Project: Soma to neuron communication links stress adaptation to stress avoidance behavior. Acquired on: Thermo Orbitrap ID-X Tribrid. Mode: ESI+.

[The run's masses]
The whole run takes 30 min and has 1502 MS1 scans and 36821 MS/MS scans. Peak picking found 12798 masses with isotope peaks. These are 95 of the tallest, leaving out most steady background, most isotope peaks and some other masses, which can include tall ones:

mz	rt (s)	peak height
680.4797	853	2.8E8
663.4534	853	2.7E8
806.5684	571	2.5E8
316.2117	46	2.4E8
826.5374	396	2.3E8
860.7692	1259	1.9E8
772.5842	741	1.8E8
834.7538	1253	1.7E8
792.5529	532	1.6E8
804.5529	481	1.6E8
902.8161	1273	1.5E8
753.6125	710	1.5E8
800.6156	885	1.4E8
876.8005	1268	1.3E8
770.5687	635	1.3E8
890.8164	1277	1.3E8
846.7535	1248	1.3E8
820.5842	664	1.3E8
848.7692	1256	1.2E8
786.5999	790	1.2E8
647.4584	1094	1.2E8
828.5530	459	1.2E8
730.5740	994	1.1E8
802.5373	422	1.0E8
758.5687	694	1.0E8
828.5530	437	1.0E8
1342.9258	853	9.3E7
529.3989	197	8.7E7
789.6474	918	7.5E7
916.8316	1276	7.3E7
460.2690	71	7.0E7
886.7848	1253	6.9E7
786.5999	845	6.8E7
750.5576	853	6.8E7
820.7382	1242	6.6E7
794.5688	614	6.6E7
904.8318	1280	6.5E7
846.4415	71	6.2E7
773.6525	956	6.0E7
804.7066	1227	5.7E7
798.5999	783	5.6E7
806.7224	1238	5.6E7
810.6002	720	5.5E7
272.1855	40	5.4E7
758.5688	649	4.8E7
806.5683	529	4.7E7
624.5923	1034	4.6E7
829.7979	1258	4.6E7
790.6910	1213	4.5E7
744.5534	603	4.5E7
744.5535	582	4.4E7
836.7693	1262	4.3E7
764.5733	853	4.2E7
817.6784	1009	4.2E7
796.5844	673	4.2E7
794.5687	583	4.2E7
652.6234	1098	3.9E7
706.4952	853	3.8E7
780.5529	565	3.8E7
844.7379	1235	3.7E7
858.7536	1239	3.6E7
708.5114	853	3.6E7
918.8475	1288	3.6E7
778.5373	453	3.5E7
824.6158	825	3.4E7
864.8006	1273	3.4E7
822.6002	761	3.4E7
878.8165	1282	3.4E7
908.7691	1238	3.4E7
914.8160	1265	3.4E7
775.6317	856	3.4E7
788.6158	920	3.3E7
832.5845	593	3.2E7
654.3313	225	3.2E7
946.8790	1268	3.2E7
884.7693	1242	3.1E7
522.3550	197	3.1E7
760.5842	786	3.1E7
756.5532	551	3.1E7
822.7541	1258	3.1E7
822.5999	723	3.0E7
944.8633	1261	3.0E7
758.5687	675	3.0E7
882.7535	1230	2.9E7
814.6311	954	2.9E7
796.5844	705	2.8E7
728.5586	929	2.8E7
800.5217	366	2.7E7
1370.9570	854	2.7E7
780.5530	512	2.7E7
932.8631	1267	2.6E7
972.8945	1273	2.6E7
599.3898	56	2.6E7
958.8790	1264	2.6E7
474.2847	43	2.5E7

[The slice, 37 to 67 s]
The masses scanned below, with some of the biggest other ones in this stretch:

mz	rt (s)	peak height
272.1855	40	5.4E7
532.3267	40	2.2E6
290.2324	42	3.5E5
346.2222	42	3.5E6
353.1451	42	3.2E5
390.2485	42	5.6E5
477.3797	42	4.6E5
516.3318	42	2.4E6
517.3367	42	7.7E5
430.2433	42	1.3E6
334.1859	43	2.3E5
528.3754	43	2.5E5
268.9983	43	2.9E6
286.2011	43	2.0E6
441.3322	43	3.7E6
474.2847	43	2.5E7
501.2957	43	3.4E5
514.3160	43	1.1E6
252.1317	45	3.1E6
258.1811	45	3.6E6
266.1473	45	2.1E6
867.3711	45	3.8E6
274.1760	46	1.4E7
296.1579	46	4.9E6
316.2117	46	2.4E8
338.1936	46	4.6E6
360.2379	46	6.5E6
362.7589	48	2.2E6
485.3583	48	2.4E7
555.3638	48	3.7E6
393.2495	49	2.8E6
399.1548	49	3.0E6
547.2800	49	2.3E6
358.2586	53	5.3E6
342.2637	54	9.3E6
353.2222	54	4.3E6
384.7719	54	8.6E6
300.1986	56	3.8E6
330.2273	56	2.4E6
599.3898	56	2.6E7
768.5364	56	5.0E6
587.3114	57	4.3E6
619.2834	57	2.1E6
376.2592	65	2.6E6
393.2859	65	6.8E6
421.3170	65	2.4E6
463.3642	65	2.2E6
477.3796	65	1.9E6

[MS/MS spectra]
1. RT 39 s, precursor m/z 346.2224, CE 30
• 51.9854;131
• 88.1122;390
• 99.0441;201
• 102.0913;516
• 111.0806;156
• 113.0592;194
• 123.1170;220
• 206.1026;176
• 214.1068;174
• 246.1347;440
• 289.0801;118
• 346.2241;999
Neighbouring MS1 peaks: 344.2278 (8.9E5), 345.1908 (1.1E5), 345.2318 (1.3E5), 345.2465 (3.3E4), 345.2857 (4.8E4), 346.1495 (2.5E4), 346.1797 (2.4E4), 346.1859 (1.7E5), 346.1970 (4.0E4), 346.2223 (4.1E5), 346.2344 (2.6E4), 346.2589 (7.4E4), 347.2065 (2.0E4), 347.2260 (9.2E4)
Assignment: By mass alone: 123.1170 C9H15+, 113.0592 C6H9O2+, 102.0913 C5H12NO+, 99.0441 C5H7O2+, 88.1122 C5H14N+.

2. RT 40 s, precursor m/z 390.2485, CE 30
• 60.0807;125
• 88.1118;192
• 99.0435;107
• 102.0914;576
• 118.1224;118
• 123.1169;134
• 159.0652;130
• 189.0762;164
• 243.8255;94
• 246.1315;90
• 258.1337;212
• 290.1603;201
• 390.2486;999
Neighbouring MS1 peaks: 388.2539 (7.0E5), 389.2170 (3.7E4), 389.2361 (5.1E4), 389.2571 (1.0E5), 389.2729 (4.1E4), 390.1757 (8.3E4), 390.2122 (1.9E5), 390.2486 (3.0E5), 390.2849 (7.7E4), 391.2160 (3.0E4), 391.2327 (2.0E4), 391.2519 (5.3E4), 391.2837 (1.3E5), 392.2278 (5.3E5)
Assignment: Best ion formula, uncertain: C19H36NO7+. A better scan would help confirm this. The spectrum may be mixed.

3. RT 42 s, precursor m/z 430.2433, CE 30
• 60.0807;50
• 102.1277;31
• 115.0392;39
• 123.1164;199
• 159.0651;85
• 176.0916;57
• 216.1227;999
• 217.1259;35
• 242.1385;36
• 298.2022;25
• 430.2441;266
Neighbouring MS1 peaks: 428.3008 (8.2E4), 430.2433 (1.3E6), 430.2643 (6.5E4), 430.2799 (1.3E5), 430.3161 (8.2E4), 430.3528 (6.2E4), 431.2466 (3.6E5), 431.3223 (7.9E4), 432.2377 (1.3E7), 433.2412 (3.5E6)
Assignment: Likely COC(=O)CCC(=O)OCCN1C(C)(C)CC(OC(=O)CCC(=O)OC)CC1(C)C (C21H35NO8, [M+H]+).
Structure candidates for C21H35NO8 [M+H]+, most likely first:
COC(=O)CCC(=O)OCCN1C(C)(C)CC(OC(=O)CCC(=O)OC)CC1(C)C: 0.76
not listed: 0.24

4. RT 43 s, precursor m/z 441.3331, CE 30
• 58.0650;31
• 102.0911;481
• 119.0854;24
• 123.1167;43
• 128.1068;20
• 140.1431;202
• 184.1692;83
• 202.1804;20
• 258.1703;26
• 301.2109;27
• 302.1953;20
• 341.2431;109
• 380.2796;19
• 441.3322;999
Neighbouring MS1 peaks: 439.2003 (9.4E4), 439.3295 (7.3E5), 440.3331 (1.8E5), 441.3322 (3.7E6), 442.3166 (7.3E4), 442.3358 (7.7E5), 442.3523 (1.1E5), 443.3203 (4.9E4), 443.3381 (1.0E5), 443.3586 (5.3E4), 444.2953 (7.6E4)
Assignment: Assigned ions: 140.1431 C9H18N+, 102.0911 C5H12NO+. Ion C24H45N2O5+, likely [M+H]+ of C24H44N2O5; structure open. Likely class: Piperidines.
Structure candidates for C24H44N2O5 [M+H]+, most likely first:
CC1(C)CC(OC(=O)CCC(=O)OC2CC(C)(C)N(CCO)C(C)(C)C2)CC(C)(C)N1 (in silico): 0.12
not listed: 0.88

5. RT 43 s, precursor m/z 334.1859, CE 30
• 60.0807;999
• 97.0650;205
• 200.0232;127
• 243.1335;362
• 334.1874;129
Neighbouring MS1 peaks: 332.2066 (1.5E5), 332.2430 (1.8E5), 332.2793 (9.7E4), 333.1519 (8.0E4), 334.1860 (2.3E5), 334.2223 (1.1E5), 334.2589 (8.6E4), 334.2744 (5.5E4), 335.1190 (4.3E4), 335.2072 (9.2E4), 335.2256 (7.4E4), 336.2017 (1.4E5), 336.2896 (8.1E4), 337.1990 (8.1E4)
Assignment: Ion formula C15H28NO7+; adduct and structure open. A better scan would help confirm this. The spectrum may be mixed.

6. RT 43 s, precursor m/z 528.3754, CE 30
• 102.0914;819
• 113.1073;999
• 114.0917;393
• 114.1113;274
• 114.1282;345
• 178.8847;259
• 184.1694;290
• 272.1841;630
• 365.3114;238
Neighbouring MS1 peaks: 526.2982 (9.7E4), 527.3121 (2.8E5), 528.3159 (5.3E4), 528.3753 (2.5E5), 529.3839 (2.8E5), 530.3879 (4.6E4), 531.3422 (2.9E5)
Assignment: By mass alone: 113.1073 C6H13N2+, 102.0914 C5H12NO+.

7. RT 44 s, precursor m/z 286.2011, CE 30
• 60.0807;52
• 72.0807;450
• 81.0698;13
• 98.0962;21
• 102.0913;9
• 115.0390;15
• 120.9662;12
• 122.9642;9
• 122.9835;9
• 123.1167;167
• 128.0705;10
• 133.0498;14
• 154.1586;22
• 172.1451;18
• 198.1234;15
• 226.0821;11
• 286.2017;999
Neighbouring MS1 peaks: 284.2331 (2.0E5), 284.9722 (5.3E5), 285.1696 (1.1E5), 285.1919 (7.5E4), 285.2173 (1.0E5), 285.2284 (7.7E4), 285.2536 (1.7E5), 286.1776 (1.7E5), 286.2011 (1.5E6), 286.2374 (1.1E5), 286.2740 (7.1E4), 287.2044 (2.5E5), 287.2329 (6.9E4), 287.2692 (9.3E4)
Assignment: Ion formula C15H28NO4+; adduct and structure open. Likely class: Fatty Acyls.

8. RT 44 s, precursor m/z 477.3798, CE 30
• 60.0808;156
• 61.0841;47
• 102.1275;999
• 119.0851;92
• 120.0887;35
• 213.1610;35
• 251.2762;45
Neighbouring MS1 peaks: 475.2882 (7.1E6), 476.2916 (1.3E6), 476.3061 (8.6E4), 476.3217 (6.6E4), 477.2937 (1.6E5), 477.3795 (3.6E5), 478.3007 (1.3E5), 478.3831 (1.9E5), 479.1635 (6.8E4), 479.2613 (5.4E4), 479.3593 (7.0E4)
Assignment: By mass alone: 119.0851 C9H11+, 102.1275 C6H16N+, 60.0808 C3H10N+. Tentative formulas, best first: C27H49N4O3+, score 0.73. The first would be C27H48N4O3 as [M+H]+.

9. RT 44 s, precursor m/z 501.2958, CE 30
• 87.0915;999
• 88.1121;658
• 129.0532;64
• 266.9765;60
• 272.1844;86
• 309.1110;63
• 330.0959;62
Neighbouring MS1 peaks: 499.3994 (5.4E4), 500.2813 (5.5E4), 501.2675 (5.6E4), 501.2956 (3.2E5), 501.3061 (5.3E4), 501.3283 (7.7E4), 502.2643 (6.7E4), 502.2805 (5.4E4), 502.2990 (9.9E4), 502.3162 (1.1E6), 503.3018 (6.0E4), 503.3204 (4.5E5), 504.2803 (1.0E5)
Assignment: By mass alone: 88.1121 C5H14N+, 87.0915 C4H11N2+. Tentative formulas, best first: C28H41N2O6+, score 0.70.

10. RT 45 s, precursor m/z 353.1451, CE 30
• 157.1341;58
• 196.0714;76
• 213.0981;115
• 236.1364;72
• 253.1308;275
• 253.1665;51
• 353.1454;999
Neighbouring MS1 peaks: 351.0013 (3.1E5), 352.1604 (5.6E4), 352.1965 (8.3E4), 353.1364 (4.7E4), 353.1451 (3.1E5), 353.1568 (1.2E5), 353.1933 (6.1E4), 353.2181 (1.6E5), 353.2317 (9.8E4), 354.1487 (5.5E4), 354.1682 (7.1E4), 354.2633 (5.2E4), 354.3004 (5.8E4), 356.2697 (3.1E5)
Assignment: Tentative formulas, best first: C15H21N4O6+, score 0.53. The first would be C15H20N4O6 as [M+H]+. The spectrum may be mixed.

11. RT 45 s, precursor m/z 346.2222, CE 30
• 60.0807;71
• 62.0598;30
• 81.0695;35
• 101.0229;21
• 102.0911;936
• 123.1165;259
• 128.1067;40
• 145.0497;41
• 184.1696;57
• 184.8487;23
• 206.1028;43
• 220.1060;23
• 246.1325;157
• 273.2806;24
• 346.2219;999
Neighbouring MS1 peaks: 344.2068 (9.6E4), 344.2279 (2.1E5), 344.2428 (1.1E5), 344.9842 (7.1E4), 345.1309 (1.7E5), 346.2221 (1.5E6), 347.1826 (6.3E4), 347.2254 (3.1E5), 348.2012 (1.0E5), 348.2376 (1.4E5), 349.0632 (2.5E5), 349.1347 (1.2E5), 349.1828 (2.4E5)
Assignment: Ion formula C17H32NO6+; adduct and structure open.

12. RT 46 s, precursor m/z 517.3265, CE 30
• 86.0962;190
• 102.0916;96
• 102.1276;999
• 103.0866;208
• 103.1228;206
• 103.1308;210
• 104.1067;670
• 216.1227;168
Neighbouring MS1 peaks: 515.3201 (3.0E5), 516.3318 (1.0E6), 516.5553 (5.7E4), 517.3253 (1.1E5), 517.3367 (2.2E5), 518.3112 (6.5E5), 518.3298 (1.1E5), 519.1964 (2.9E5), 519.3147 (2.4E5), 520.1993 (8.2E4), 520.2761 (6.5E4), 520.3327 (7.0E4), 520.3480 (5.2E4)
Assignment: By mass alone: 104.1067 C5H14NO+, 103.1228 C5H15N2+, 103.0866 C4H11N2O+, 102.1276 C6H16N+, 86.0962 C5H12N+. The spectrum may be mixed.

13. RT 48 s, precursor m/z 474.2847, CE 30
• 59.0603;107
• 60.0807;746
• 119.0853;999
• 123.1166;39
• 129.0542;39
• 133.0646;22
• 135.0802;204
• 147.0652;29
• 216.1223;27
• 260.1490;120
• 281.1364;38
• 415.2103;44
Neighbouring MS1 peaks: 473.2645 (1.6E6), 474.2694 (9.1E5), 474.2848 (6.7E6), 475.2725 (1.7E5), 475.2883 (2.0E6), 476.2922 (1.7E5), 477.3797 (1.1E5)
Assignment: Best ion formula, uncertain: C27H40NO6+.

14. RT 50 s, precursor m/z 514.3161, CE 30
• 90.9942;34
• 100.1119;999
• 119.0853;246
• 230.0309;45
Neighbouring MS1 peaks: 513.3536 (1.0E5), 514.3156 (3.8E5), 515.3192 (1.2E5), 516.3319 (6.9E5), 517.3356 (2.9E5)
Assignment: Best ion formula, uncertain: C30H44NO6+.

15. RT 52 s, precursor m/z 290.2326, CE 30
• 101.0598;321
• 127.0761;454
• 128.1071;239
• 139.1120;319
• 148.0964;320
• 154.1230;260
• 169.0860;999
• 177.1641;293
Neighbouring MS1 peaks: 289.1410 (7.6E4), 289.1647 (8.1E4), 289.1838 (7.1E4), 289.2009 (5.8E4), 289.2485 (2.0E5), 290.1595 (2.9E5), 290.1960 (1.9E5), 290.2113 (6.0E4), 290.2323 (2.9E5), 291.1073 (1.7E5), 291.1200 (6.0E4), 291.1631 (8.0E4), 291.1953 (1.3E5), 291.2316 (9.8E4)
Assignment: Ion formula C15H32NO4+; adduct and structure open. Another ion of the same compound would help confirm this. The spectrum may be mixed.

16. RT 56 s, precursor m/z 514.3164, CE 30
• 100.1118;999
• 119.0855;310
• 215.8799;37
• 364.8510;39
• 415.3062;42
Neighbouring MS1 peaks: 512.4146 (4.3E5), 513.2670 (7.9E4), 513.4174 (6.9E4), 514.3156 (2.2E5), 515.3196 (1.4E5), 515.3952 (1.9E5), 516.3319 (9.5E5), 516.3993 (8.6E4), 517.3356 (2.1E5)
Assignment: Best ion formula, uncertain: C30H44NO6+.

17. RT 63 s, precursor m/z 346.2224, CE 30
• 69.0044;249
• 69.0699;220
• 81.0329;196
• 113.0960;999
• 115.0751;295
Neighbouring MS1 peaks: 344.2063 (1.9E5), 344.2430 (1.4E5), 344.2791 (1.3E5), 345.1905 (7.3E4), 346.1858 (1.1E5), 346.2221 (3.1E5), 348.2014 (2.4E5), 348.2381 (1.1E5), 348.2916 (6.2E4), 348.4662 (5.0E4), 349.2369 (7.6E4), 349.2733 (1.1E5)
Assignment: Best ion formula, uncertain: C17H32NO6+. A better scan would help confirm this.

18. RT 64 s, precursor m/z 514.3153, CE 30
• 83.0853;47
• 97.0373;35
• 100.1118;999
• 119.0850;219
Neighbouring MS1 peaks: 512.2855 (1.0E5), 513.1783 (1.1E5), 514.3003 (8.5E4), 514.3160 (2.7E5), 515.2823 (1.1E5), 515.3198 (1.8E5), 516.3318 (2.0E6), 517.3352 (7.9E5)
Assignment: Peaks explained: 119.0850 C9H11+, 100.1118 C6H14N+, 83.0853 C6H11+. Best ion formula, uncertain: C30H44NO6+.

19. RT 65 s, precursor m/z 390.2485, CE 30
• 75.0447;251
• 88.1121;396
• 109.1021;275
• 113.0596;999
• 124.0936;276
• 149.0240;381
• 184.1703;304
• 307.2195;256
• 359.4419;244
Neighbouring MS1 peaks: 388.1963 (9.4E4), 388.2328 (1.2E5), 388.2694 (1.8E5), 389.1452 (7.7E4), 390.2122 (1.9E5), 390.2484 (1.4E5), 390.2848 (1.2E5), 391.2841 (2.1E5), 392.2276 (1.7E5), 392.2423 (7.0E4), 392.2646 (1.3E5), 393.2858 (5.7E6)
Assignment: Best ion formula, uncertain: C19H36NO7+. A better scan would help confirm this. The spectrum may be mixed.

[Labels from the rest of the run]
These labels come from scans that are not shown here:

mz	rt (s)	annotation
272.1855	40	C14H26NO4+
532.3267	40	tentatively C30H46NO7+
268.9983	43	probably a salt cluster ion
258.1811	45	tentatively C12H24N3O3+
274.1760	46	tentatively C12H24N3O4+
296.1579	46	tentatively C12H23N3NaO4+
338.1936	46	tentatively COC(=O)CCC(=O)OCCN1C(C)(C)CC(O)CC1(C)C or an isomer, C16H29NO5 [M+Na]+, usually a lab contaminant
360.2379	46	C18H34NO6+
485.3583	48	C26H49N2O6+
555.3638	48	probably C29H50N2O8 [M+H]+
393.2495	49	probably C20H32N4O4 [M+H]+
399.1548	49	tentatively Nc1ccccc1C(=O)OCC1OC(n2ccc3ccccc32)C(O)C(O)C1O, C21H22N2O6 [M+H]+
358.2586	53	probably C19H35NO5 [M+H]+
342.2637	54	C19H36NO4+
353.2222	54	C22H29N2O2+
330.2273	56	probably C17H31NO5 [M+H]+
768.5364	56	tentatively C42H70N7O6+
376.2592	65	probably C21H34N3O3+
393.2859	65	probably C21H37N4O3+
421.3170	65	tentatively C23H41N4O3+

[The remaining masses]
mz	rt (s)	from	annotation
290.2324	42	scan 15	probably C15H32NO4+ (the spectrum may be mixed)
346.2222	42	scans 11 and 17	C17H32NO6+
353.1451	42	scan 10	unknown
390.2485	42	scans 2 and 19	tentatively C19H36NO7+ (the spectrum may be mixed)
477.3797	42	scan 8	unknown
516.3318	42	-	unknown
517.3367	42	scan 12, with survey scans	probably an isotope peak of 516.3318
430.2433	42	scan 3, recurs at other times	likely COC(=O)CCC(=O)OCCN1C(C)(C)CC(OC(=O)CCC(=O)OC)CC1(C)C, C21H35NO8 [M+H]+, usually a lab contaminant (perhaps background, or a peak's tail)
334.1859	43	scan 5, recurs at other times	probably C15H28NO7+ (the spectrum may be mixed) (perhaps background, or a peak's tail)
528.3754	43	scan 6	unknown
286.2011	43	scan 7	C15H28NO4+
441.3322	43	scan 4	probably C24H44N2O5 [M+H]+
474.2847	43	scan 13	tentatively C27H40NO6+
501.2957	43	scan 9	unknown
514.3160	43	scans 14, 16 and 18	tentatively C30H44NO6+
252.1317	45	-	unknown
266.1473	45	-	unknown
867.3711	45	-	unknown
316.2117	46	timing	probably [M+H]+ of the molecule that gives 338.1936 (tentatively COC(=O)CCC(=O)OCCN1C(C)(C)CC(O)CC1(C)C or an isomer), usually a lab contaminant
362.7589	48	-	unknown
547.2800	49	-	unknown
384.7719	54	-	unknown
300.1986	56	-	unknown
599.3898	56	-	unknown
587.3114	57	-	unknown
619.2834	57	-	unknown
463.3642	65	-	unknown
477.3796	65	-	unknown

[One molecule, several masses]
- At 46 s, 2 masses probably come from one molecule, tentatively COC(=O)CCC(=O)OCCN1C(C)(C)CC(O)CC1(C)C or an isomer (C16H29NO5), usually a lab contaminant: 338.1936 [M+Na]+ and 316.2117 [M+H]+.